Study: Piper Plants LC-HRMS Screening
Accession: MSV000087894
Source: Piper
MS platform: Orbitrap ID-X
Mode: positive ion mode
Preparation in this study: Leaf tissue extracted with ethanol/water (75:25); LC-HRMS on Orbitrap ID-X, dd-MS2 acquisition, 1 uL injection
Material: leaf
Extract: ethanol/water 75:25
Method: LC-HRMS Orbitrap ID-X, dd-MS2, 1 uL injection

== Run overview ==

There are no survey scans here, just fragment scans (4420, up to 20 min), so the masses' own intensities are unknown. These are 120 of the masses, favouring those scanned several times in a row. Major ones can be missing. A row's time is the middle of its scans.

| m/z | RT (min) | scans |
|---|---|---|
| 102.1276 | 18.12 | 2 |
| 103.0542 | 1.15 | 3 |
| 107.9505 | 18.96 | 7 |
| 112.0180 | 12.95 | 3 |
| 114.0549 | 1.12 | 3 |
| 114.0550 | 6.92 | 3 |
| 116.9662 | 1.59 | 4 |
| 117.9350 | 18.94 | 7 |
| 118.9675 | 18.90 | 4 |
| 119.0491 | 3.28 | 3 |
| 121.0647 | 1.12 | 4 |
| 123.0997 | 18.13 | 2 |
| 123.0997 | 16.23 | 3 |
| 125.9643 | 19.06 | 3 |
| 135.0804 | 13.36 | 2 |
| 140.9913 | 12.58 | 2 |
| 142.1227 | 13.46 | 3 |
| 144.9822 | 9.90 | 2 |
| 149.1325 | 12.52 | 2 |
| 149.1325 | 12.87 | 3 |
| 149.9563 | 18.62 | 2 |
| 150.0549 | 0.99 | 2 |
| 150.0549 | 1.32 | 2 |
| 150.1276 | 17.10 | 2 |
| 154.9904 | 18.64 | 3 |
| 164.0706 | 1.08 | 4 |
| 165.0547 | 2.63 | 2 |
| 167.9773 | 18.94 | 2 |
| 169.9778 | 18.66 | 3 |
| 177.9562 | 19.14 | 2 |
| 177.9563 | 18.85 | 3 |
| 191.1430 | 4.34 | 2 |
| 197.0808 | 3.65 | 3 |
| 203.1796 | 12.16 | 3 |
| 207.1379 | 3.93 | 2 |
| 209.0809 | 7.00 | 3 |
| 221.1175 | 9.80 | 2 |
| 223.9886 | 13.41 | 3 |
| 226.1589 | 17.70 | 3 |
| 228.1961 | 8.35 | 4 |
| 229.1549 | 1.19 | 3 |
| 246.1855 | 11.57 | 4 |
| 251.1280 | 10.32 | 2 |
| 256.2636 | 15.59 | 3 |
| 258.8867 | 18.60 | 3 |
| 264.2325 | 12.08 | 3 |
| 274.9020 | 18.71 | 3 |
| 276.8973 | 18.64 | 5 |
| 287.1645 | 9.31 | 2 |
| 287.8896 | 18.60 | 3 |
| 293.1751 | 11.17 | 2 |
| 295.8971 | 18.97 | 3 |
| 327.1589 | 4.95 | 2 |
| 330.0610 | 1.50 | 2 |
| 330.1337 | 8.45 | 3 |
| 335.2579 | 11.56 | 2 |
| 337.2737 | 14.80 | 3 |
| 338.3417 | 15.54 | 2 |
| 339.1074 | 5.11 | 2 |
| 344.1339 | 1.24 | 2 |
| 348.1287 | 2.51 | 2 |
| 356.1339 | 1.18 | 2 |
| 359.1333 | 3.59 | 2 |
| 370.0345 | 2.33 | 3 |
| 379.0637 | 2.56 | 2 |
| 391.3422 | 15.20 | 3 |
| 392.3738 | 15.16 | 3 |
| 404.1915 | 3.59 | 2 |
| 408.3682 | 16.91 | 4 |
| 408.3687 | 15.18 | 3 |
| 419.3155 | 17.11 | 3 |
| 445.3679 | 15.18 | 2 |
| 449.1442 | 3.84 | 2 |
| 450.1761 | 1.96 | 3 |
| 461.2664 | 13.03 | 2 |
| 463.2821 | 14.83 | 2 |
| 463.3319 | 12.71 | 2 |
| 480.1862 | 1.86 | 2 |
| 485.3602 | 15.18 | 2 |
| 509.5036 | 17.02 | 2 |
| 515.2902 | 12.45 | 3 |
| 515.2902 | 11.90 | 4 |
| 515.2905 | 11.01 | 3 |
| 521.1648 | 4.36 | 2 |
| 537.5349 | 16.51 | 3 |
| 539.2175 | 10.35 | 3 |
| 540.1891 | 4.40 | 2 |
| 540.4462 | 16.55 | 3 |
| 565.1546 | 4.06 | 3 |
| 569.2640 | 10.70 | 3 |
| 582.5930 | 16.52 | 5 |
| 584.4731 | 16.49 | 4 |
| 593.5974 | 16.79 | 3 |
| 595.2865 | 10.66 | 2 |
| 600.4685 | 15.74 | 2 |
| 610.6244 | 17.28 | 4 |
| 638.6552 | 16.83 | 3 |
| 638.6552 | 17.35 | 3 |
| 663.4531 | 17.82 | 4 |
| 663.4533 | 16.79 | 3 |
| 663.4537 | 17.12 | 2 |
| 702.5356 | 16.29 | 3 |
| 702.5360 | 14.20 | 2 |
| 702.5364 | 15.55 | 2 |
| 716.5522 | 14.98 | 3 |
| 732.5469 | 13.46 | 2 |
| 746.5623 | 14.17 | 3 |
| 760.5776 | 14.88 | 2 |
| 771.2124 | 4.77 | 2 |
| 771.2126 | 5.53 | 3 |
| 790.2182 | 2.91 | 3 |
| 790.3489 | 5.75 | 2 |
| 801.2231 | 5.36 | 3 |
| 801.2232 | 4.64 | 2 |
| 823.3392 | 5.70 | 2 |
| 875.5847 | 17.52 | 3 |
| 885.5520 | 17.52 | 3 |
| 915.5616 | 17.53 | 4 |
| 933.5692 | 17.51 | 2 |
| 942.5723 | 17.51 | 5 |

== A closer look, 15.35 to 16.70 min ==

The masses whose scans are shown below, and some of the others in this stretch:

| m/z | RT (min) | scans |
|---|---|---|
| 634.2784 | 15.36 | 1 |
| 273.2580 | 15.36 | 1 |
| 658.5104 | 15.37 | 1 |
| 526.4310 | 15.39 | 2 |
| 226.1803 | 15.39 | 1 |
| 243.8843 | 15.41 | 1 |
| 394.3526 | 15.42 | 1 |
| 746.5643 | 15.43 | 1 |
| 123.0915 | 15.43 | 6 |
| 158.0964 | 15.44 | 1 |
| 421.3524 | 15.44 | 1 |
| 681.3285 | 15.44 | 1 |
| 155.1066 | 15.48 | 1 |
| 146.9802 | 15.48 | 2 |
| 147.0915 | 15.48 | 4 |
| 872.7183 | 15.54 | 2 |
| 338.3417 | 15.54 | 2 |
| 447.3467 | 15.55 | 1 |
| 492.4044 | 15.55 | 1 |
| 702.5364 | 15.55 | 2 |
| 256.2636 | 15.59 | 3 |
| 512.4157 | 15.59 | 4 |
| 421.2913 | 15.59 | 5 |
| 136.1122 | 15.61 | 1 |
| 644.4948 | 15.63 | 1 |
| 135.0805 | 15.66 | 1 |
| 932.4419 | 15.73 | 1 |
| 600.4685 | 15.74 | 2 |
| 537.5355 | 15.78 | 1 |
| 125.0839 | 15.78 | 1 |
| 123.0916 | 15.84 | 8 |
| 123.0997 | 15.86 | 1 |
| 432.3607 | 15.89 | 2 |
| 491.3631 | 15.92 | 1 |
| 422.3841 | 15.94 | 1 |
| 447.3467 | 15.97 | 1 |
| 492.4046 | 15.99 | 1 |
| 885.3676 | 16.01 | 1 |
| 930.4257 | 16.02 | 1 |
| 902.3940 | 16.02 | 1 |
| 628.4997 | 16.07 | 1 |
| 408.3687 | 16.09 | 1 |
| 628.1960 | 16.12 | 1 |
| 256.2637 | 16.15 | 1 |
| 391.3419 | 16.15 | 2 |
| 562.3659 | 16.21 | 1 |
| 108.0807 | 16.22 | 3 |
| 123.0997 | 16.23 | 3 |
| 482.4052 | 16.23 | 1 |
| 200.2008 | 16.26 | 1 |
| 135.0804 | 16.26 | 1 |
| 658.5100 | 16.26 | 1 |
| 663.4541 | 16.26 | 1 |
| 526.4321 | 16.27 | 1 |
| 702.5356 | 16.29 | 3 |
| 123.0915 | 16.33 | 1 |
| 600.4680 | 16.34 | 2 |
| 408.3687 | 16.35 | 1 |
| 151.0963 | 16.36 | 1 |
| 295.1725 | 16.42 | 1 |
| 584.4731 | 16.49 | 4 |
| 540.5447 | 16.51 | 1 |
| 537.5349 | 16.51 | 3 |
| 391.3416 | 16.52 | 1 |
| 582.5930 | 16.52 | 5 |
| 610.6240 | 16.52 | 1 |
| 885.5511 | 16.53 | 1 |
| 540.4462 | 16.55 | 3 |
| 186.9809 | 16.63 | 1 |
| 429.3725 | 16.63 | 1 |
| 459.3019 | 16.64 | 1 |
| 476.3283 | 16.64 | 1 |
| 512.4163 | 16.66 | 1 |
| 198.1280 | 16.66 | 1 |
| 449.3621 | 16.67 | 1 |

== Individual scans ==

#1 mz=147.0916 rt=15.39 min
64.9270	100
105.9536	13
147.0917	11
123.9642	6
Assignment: Tentative composition C9H11N2+. This spectrum alone may not be enough to confirm it. Much of the strong signal is not assigned to this ion.

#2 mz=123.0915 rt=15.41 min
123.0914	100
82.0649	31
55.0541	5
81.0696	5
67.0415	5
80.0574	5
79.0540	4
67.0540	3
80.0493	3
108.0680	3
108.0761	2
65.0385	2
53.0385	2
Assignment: Candidate ion formulas, none certain: C7H11N2+, score 0.87. If right, neutral C7H10N2, [M+H]+. If C7H11N2+: peaks explained: 82.0649 C5H8N+, 81.0696 C6H9+, 80.0493 C5H6N+, 79.0540 C6H7+, 67.0540 C5H7+, 65.0385 C5H5+, 55.0541 C4H7+, 53.0385 C4H5+. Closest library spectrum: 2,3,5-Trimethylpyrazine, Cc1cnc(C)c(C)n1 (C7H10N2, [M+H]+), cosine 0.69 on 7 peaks; too weak to name it.

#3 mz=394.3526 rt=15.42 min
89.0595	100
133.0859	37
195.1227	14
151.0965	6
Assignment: Ion C21H48NO5+, likely [M+NH4]+ of C21H44O5; structure open. Likely class: Organooxygen compounds.
Structure candidates for C21H44O5 [M+NH4]+, most likely first: 2-[2-[2-(2-tridecoxyethoxy)ethoxy]ethoxy]ethanol, CCCCCCCCCCCCCOCCOCCOCCOCCO: 0.13; 2-[2-[2-(2-tridecan-7-yloxyethoxy)ethoxy]ethoxy]ethanol, CCCCCCC(CCCCCC)OCCOCCOCCOCCO: 0.06; CCCCCCCCCCCC(C)OCCOCCOCCOCCO (in silico): 0.04; something else: 0.77
Peaks: 151.0965: C6H15O4+; 195.1227: C8H19O5+

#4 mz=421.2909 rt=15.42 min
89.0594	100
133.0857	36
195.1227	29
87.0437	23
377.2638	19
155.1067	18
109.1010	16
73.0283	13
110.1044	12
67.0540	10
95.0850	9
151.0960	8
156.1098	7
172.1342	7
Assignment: Candidate ion formulas, none certain: C20H41N2O7+, score 0.50. If C20H41N2O7+: peaks explained: 377.2638 C18H37N2O6+, 195.1227 C8H19O5+, 155.1067 C9H15O2+, 151.0960 C6H15O4+, 133.0857 C6H13O3+, 109.1010 C8H13+, 95.0850 C7H11+, 89.0594 C4H9O2+, 87.0437 C4H7O2+, 73.0283 C3H5O2+, 67.0540 C5H7+.

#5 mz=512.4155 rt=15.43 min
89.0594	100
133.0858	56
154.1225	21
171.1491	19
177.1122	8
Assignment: Tentative composition C26H58NO8+.
Peaks: 89.0594: C4H9O2+; 133.0858: C6H13O3+; 154.1225: C9H16NO+; 177.1122: C8H17O4+

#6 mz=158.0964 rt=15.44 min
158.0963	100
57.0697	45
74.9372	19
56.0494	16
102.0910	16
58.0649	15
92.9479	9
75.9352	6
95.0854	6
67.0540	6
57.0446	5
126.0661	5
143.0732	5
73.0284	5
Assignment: Tentative composition C11H12N+. Possibly formed in the source.

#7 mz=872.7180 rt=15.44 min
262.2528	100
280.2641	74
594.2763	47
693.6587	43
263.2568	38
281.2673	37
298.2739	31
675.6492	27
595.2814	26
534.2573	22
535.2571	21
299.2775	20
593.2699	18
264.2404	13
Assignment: Likely the lipid HexCer 44:1;O4 (C50H97NO10, [M+H]+).

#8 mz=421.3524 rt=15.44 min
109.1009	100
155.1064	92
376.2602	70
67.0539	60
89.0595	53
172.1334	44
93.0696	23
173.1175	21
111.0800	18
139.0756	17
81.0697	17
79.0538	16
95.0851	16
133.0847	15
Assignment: Ion C23H49O6+, likely [M+H]+ of C23H48O6; structure open.
Structure candidates for C23H48O6 [M+H]+, most likely first: 2-[2-[2-[2-(2-tridecoxyethoxy)ethoxy]ethoxy]ethoxy]ethanol, CCCCCCCCCCCCCOCCOCCOCCOCCOCCO: 0.24; something else: 0.76
Peaks: 67.0539: C5H7+; 79.0538: C6H7+; 81.0697: C6H9+; 93.0696: C7H9+; 95.0851: C7H11+; 109.1009: C8H13+; 111.0800: C7H11O+; 139.0756: C8H11O2+; 155.1064: C9H15O2+; 173.1175: C9H17O3+

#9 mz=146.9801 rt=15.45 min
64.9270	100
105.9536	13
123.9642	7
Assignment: Likely inorganic or metal-containing ion. This scan alone may not settle the call.

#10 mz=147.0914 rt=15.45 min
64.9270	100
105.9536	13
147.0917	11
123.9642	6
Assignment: Tentative composition C9H11N2+. This spectrum alone may not be enough to confirm it. Much of the strong signal is not assigned to this ion.

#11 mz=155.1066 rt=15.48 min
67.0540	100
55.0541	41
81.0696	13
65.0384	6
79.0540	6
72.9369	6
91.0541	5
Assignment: Ion formula C9H15O2+; adduct and structure open.
Peaks: 55.0541: C4H7+; 65.0384: C5H5+ loss of C4H10O2; 67.0540: C5H7+ loss of C4H8O2; 79.0540: C6H7+ loss of C3H8O2; 81.0696: C6H9+ loss of C3H6O2; 91.0541: C7H7+

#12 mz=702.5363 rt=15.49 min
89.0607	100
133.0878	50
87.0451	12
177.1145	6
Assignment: Tentative composition C35H76NO12+.

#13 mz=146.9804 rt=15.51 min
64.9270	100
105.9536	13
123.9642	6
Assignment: Likely inorganic or metal-containing ion. This scan alone may not settle the call.

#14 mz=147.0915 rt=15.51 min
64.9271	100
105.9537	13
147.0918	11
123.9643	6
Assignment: Tentative composition C9H11N2+. This spectrum alone may not be enough to confirm it. Much of the strong signal is not assigned to this ion.

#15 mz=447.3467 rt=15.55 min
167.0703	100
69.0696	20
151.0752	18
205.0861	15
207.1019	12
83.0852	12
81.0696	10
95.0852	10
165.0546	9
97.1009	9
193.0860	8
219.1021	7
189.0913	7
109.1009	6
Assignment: Ion formula C28H47O4+; adduct and structure open.
Peaks: 69.0696: C5H9+; 81.0696: C6H9+; 83.0852: C6H11+; 95.0852: C7H11+; 97.1009: C7H13+; 109.1009: C8H13+; 151.0752: C9H11O2+; 165.0546: C9H9O3+; 167.0703: C9H11O3+; 189.0913: C12H13O2+; 193.0860: C11H13O3+; 205.0861: C12H13O3+; 207.1019: C12H15O3+; 219.1021: C13H15O3+

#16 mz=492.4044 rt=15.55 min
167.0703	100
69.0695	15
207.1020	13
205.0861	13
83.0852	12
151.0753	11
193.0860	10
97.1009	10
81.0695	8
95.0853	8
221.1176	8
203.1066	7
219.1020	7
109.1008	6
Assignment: Ion C30H54NO4+, likely [M+NH4]+ of C30H50O4; structure open.
Peaks: 69.0695: C5H9+; 81.0695: C6H9+; 83.0852: C6H11+; 95.0853: C7H11+; 97.1009: C7H13+; 109.1008: C8H13+; 151.0753: C9H11O2+; 167.0703: C9H11O3+; 193.0860: C11H13O3+; 203.1066: C13H15O2+; 205.0861: C12H13O3+; 207.1020: C12H15O3+; 219.1020: C13H15O3+; 221.1176: C13H17O3+

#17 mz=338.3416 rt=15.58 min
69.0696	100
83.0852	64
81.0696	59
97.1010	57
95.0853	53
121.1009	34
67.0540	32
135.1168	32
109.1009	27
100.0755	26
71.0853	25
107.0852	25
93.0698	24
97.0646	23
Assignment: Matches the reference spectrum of FA 22:1 amide: C22H43NO, ion [M+H]+.
Peaks: 67.0540: C5H7+; 69.0696: C5H9+; 71.0853: C5H11+; 81.0696: C6H9+; 83.0852: C6H11+; 93.0698: C7H9+; 95.0853: C7H11+; 97.0646: C6H9O+; 97.1010: C7H13+; 100.0755: C5H10NO+; 107.0852: C8H11+; 109.1009: C8H13+; 121.1009: C9H13+; 135.1168: C10H15+

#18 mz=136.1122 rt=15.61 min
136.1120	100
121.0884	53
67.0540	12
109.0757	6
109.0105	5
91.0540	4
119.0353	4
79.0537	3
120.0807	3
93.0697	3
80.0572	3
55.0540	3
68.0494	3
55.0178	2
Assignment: Ion formula C9H14N+; adduct and structure open.
Peaks: 55.0540: C4H7+ loss of C5H7N; 67.0540: C5H7+ loss of C4H7N; 68.0494: C4H6N+ loss of C5H8; 79.0537: C6H7+ loss of C3H7N; 91.0540: C7H7+ loss of C2H7N; 93.0697: C7H9+ loss of C2H5N; 120.0807: C8H10N+ loss of CH4; 121.0884: C8H11N+•; 136.1120: C9H14N+ precursor

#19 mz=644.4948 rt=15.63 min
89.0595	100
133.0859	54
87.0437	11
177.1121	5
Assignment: Ion C32H70NO11+, likely [M+NH4]+ of C32H66O11; structure open.
Structure candidates for C32H66O11 [M+NH4]+, most likely first: CCCCCCCCCCCCOCCOCCOCCOCCOCCOCCOCCOCCOCCOCCO: 0.20; CC(C)CC(C)CC(CC(C)C)OCCOCCOCCOCCOCCOCCOCCOCCOCCOCCO: 0.06; CCCCCCCCCCC(C)OCCOCCOCCOCCOCCOCCOCCOCCOCCOCCO (in silico): 0.04; something else: 0.70
Peaks: 87.0437: C4H7O2+; 89.0595: C4H9O2+; 133.0859: C6H13O3+; 177.1121: C8H17O4+

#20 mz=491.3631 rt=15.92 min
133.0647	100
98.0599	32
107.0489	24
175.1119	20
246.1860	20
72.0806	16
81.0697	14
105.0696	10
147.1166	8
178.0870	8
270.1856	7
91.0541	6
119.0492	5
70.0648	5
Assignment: Tentative composition C32H47N2O2+.
Peaks: 70.0648: C4H8N+; 72.0806: C4H10N+; 81.0697: C6H9+; 91.0541: C7H7+; 98.0599: C5H8NO+; 105.0696: C8H9+; 107.0489: C7H7O+; 119.0492: C8H7O+; 133.0647: C9H9O+; 147.1166: C11H15+; 175.1119: C12H15O+; 270.1856: C18H24NO+

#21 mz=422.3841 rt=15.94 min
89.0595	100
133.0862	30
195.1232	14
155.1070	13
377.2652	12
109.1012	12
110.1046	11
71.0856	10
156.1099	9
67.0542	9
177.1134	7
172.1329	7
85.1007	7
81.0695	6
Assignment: Tentative composition C23H52NO5+.
Structure candidates for C23H48O5 [M+NH4]+, most likely first: 2-[2-[2-(2-pentadecoxyethoxy)ethoxy]ethoxy]ethanol, CCCCCCCCCCCCCCCOCCOCCOCCOCCO: 0.29; something else: 0.71
Peaks: 67.0542: C5H7+; 71.0856: C5H11+; 81.0695: C6H9+; 85.1007: C6H13+; 109.1012: C8H13+; 155.1070: C9H15O2+; 172.1329: C9H18NO2+; 195.1232: C8H19O5+

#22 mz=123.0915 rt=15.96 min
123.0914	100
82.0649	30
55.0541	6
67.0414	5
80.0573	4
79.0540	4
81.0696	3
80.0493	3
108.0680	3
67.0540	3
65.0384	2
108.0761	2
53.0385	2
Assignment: Level 3: C7H10N2 | [M+H]+ | 2,3,5-Trimethylpyrazine or isomer | Cc1cnc(C)c(C)n1.
Peaks: 53.0385: C4H5+ loss of C3H6N2; 55.0541: C4H7+ loss of C3H4N2; 80.0493: C5H6N+ loss of C2H5N; 82.0649: C5H8N+ loss of C2H3N; 123.0914: C7H11N2+ precursor

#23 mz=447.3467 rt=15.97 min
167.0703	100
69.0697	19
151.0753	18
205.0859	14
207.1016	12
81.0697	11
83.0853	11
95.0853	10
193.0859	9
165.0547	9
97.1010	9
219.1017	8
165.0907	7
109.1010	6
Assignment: Ion formula C28H47O4+; adduct and structure open.
Peaks: 69.0697: C5H9+; 81.0697: C6H9+; 83.0853: C6H11+; 95.0853: C7H11+; 97.1010: C7H13+; 109.1010: C8H13+; 151.0753: C9H11O2+; 165.0547: C9H9O3+; 165.0907: C10H13O2+; 167.0703: C9H11O3+; 193.0859: C11H13O3+; 205.0859: C12H13O3+; 207.1016: C12H15O3+; 219.1017: C13H15O3+

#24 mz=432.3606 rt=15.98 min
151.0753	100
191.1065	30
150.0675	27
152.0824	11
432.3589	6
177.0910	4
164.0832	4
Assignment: By mass alone: 151.0753 C9H11O2+. Candidate ion formulas, none certain: C24H51NO3P+, score 0.27.

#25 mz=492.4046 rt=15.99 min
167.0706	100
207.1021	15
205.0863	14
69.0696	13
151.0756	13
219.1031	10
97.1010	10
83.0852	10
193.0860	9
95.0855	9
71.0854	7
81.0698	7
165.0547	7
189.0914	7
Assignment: Ion C30H54NO4+, likely [M+NH4]+ of C30H50O4; structure open.
Peaks: 69.0696: C5H9+; 71.0854: C5H11+; 81.0698: C6H9+; 83.0852: C6H11+; 95.0855: C7H11+; 97.1010: C7H13+; 151.0756: C9H11O2+; 165.0547: C9H9O3+; 167.0706: C9H11O3+; 189.0914: C12H13O2+; 193.0860: C11H13O3+; 205.0863: C12H13O3+; 207.1021: C12H15O3+

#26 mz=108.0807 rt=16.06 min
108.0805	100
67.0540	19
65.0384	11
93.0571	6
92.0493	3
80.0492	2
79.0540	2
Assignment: Ion formula C7H10N+; adduct and structure open.
Peaks: 65.0384: C5H5+ loss of C2H5N; 67.0540: C5H7+ loss of C2H3N; 79.0540: C6H7+ loss of CH3N; 80.0492: C5H6N+ loss of C2H4; 92.0493: C6H6N+ loss of CH4; 93.0571: C6H7N+•; 108.0805: C7H10N+ precursor

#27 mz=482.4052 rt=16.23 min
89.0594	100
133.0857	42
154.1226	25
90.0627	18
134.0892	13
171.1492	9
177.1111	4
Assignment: Ion formula C25H56NO7+; adduct and structure open.
Peaks: 154.1226: C9H16NO+

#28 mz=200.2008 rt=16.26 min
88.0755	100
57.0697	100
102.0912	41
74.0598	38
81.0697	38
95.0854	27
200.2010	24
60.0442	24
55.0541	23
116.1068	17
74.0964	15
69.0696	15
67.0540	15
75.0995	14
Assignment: Tentatively Dodecanamide, CCCCCCCCCCCC(N)=O or a related isomer (C12H25NO, [M+H]+).
Structure candidates for C12H25NO [M+H]+, most likely first: Dodecanamide, CCCCCCCCCCCC(N)=O: 0.43; something else: 0.57
Peaks: 55.0541: C4H7+; 57.0697: C4H9+; 60.0442: C2H6NO+; 67.0540: C5H7+; 69.0696: C5H9+; 74.0598: C3H8NO+; 74.0964: C4H12N+; 81.0697: C6H9+; 88.0755: C4H10NO+; 95.0854: C7H11+; 102.0912: C5H12NO+ loss of C7H14; 116.1068: C6H14NO+ loss of C6H12; 200.2010: C12H26NO+ precursor

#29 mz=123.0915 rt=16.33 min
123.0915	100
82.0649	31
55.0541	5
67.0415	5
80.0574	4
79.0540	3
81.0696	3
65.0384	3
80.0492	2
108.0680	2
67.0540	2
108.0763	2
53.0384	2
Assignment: C7H10N2, [M+H]+: 2,3,5-Trimethylpyrazine or an isomer (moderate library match). Cc1cnc(C)c(C)n1.
Peaks: 53.0384: C4H5+ loss of C3H6N2; 55.0541: C4H7+ loss of C3H4N2; 80.0492: C5H6N+ loss of C2H5N; 82.0649: C5H8N+ loss of C2H3N; 123.0915: C7H11N2+ precursor

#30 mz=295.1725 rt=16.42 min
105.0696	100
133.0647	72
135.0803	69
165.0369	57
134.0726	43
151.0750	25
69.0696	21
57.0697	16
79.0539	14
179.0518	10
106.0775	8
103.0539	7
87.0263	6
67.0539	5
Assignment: Tentative composition C17H27O2S+.
Peaks: 57.0697: C4H9+; 67.0539: C5H7+; 69.0696: C5H9+; 79.0539: C6H7+; 87.0263: C4H7S+; 103.0539: C8H7+; 105.0696: C8H9+; 133.0647: C9H9O+; 134.0726: C9H10O+•; 135.0803: C9H11O+; 151.0750: C9H11O2+; 165.0369: C9H9OS+; 179.0518: C10H11OS+

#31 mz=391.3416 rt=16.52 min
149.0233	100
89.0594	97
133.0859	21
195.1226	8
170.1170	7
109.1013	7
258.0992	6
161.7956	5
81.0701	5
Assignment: Ion formula C22H47O5+; adduct and structure open.
Peaks: 81.0701: C6H9+; 109.1013: C8H13+; 195.1226: C8H19O5+

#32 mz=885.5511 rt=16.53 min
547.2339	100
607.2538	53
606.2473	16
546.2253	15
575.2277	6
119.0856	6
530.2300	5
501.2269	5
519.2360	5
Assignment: Tentatively Pheophytin-b, C=Cc1c(C)c2cc3nc(c4c5[nH]c(cc6nc(cc1[nH]2)C(C=O)=C6CC)c(C)c5C(=O)C4C(=O)OC)C(CCC(=O)OCC=C(C)CCCC(C)CCCC(C)CCCC(C)C)C3C or a related isomer (C55H72N4O6, [M+H]+).
Peaks: 119.0856: C9H11+; 546.2253: C35H32NO5+; 547.2339: C33H31N4O4+; 575.2277: C34H31N4O5+; 606.2473: C35H34N4O6+•; 607.2538: C35H35N4O6+

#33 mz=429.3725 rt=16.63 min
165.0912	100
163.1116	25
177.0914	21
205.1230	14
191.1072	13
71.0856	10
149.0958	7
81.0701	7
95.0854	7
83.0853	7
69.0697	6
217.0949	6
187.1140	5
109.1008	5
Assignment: Ion formula C29H49O2+; adduct and structure open.
Structure candidates for C29H48O2 [M+H]+, most likely first: Cc1c(C)c2c(c(C)c1O)CCC(C)(C=CCC(C)CCCC(C)CCCC(C)C)O2: 0.26; something else: 0.74
Peaks: 69.0697: C5H9+; 71.0856: C5H11+; 81.0701: C6H9+; 83.0853: C6H11+; 95.0854: C7H11+; 109.1008: C8H13+; 149.0958: C10H13O+; 163.1116: C11H15O+; 165.0912: C10H13O2+; 177.0914: C11H13O2+; 191.1072: C12H15O2+

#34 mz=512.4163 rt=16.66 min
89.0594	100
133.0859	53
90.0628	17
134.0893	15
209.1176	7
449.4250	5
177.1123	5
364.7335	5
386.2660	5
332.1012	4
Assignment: Tentatively Dodecylheptaglycol, CCCCCCCCCCCCOCCOCCOCCOCCOCCOCCOCCO or a related isomer (C26H54O8, [M+NH4]+).
Structure candidates for C26H54O8 [M+NH4]+, most likely first: Dodecylheptaglycol, CCCCCCCCCCCCOCCOCCOCCOCCOCCOCCOCCO: 0.33; something else: 0.67
Peaks: 89.0594: C4H9O2+; 133.0859: C6H13O3+; 177.1123: C8H17O4+; 209.1176: C12H17O3+

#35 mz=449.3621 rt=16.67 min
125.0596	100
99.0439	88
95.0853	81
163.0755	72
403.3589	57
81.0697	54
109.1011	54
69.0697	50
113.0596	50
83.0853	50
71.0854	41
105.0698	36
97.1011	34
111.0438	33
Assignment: Tentative composition C28H49O4+.
Peaks: 69.0697: C5H9+; 71.0854: C5H11+; 81.0697: C6H9+; 83.0853: C6H11+; 95.0853: C7H11+; 97.1011: C7H13+; 99.0439: C5H7O2+; 105.0698: C8H9+; 109.1011: C8H13+; 111.0438: C6H7O2+; 113.0596: C6H9O2+; 125.0596: C7H9O2+; 163.0755: C10H11O2+

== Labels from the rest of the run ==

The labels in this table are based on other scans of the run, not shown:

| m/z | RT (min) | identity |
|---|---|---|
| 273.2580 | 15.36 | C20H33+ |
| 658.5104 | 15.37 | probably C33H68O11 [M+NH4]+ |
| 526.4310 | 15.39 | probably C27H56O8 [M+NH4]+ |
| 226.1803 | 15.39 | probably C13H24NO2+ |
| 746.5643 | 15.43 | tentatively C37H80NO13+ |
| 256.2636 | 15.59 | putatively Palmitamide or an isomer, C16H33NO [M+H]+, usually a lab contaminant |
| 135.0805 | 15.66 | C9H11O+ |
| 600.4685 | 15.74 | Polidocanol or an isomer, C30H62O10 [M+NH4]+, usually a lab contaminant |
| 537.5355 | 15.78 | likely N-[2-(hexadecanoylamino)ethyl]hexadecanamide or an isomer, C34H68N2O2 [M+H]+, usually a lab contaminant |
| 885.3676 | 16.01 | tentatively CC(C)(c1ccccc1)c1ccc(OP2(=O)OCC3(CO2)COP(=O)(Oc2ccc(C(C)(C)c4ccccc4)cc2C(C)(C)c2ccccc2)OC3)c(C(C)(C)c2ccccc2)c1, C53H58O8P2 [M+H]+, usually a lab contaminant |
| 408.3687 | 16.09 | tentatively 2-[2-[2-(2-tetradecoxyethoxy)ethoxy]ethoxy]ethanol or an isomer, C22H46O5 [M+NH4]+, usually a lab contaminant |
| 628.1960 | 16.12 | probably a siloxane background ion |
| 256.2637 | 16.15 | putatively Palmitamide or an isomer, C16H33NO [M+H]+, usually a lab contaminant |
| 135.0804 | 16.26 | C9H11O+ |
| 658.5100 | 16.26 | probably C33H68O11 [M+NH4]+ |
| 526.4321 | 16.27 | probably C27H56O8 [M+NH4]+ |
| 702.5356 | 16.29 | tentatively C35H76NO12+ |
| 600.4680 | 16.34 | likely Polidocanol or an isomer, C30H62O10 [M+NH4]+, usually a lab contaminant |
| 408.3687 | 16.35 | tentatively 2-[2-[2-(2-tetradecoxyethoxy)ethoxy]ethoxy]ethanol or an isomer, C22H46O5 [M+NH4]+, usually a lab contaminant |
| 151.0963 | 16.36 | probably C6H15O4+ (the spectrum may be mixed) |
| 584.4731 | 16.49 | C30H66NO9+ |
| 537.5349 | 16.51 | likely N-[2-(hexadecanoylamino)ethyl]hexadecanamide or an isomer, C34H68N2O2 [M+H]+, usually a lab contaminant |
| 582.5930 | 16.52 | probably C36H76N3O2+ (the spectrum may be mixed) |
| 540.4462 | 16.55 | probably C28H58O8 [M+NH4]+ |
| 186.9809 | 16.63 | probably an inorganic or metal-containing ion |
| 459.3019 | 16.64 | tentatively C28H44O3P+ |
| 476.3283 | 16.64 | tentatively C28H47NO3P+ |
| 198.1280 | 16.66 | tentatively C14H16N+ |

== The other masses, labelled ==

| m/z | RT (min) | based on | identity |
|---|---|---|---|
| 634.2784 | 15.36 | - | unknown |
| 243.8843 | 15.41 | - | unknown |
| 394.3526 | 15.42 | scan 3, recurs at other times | probably C21H44O5 [M+NH4]+ (perhaps background, or a peak's tail) |
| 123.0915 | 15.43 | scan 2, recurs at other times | unknown (perhaps background, or a peak's tail) |
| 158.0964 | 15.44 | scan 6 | tentatively C11H12N+ |
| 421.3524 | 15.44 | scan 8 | probably C23H48O6 [M+H]+ |
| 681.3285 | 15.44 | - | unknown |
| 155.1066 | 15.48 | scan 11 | C9H15O2+ |
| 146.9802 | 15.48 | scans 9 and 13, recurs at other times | probably an inorganic or metal-containing ion (perhaps background, or a peak's tail) |
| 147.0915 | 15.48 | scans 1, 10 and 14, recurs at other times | tentatively C9H11N2+ (the spectrum may be mixed) (perhaps background, or a peak's tail) |
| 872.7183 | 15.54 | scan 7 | likely HexCer 44:1;O4, C50H97NO10 [M+H]+ |
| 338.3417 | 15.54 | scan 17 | putatively FA 22:1 amide, C22H43NO [M+H]+, usually a lab contaminant |
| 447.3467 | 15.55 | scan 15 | C28H47O4+ |
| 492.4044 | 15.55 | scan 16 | probably C30H50O4 [M+NH4]+ |
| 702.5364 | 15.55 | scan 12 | tentatively C35H76NO12+ |
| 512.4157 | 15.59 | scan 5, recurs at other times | tentatively C26H58NO8+ (perhaps background, or a peak's tail) |
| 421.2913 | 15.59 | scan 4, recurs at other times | unknown (perhaps background, or a peak's tail) |
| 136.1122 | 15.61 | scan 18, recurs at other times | C9H14N+ (perhaps background, or a peak's tail) |
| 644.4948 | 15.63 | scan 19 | probably C32H66O11 [M+NH4]+ |
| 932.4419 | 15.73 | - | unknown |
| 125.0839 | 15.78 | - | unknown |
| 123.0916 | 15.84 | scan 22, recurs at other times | tentatively 2,3,5-Trimethylpyrazine or an isomer, C7H10N2 [M+H]+ (perhaps background, or a peak's tail) |
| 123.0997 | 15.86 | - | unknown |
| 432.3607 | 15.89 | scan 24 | unknown |
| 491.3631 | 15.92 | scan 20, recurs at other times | tentatively C32H47N2O2+ (perhaps background, or a peak's tail) |
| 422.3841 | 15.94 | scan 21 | tentatively C23H52NO5+ |
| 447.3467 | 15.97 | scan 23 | C28H47O4+ |
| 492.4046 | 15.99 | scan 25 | probably C30H50O4 [M+NH4]+ |
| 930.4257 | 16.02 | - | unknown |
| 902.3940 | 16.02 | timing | probably [M+NH4]+ of the molecule that gives 885.3676 (C53H58O8P2), usually a lab contaminant |
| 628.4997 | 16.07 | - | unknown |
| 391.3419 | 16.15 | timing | probably [M+H]+ of the molecule that gives 408.3687 (C22H46O5), usually a lab contaminant |
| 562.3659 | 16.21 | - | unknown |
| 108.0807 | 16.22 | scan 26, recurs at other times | C7H10N+ (perhaps background, or a peak's tail) |
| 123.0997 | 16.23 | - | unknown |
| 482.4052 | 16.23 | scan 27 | C25H56NO7+ |
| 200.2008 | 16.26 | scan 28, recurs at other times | tentatively Dodecanamide or an isomer, C12H25NO [M+H]+, usually a lab contaminant (perhaps background, or a peak's tail) |
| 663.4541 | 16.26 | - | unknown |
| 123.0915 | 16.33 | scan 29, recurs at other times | tentatively 2,3,5-Trimethylpyrazine or an isomer, C7H10N2 [M+H]+ (perhaps background, or a peak's tail) |
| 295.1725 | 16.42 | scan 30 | tentatively C17H27O2S+ |
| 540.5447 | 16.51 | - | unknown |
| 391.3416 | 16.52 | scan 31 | C22H47O5+ |
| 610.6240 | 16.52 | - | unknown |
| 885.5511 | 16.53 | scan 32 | tentatively Pheophytin-b or an isomer, C55H72N4O6 [M+H]+ |
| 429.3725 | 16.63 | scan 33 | C29H49O2+ |
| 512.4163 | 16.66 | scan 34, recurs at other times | tentatively Dodecylheptaglycol or an isomer, C26H54O8 [M+NH4]+, usually a lab contaminant (perhaps background, or a peak's tail) |
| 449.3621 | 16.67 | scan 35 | tentatively C28H49O4+ |

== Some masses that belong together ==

- At 16.01 min, 2 masses probably come from one molecule, tentatively CC(C)(c1ccccc1)c1ccc(OP2(=O)OCC3(CO2)COP(=O)(Oc2ccc(C(C)(C)c4ccccc4)cc2C(C)(C)c2ccccc2)OC3)c(C(C)(C)c2ccccc2)c1 (C53H58O8P2), usually a lab contaminant: 885.3676 [M+H]+ and 902.3940 [M+NH4]+.
- At 16.09 min, 2 masses probably come from one molecule, tentatively 2-[2-[2-(2-tetradecoxyethoxy)ethoxy]ethoxy]ethanol or an isomer (C22H46O5), usually a lab contaminant: 408.3687 [M+NH4]+ and 391.3419 [M+H]+.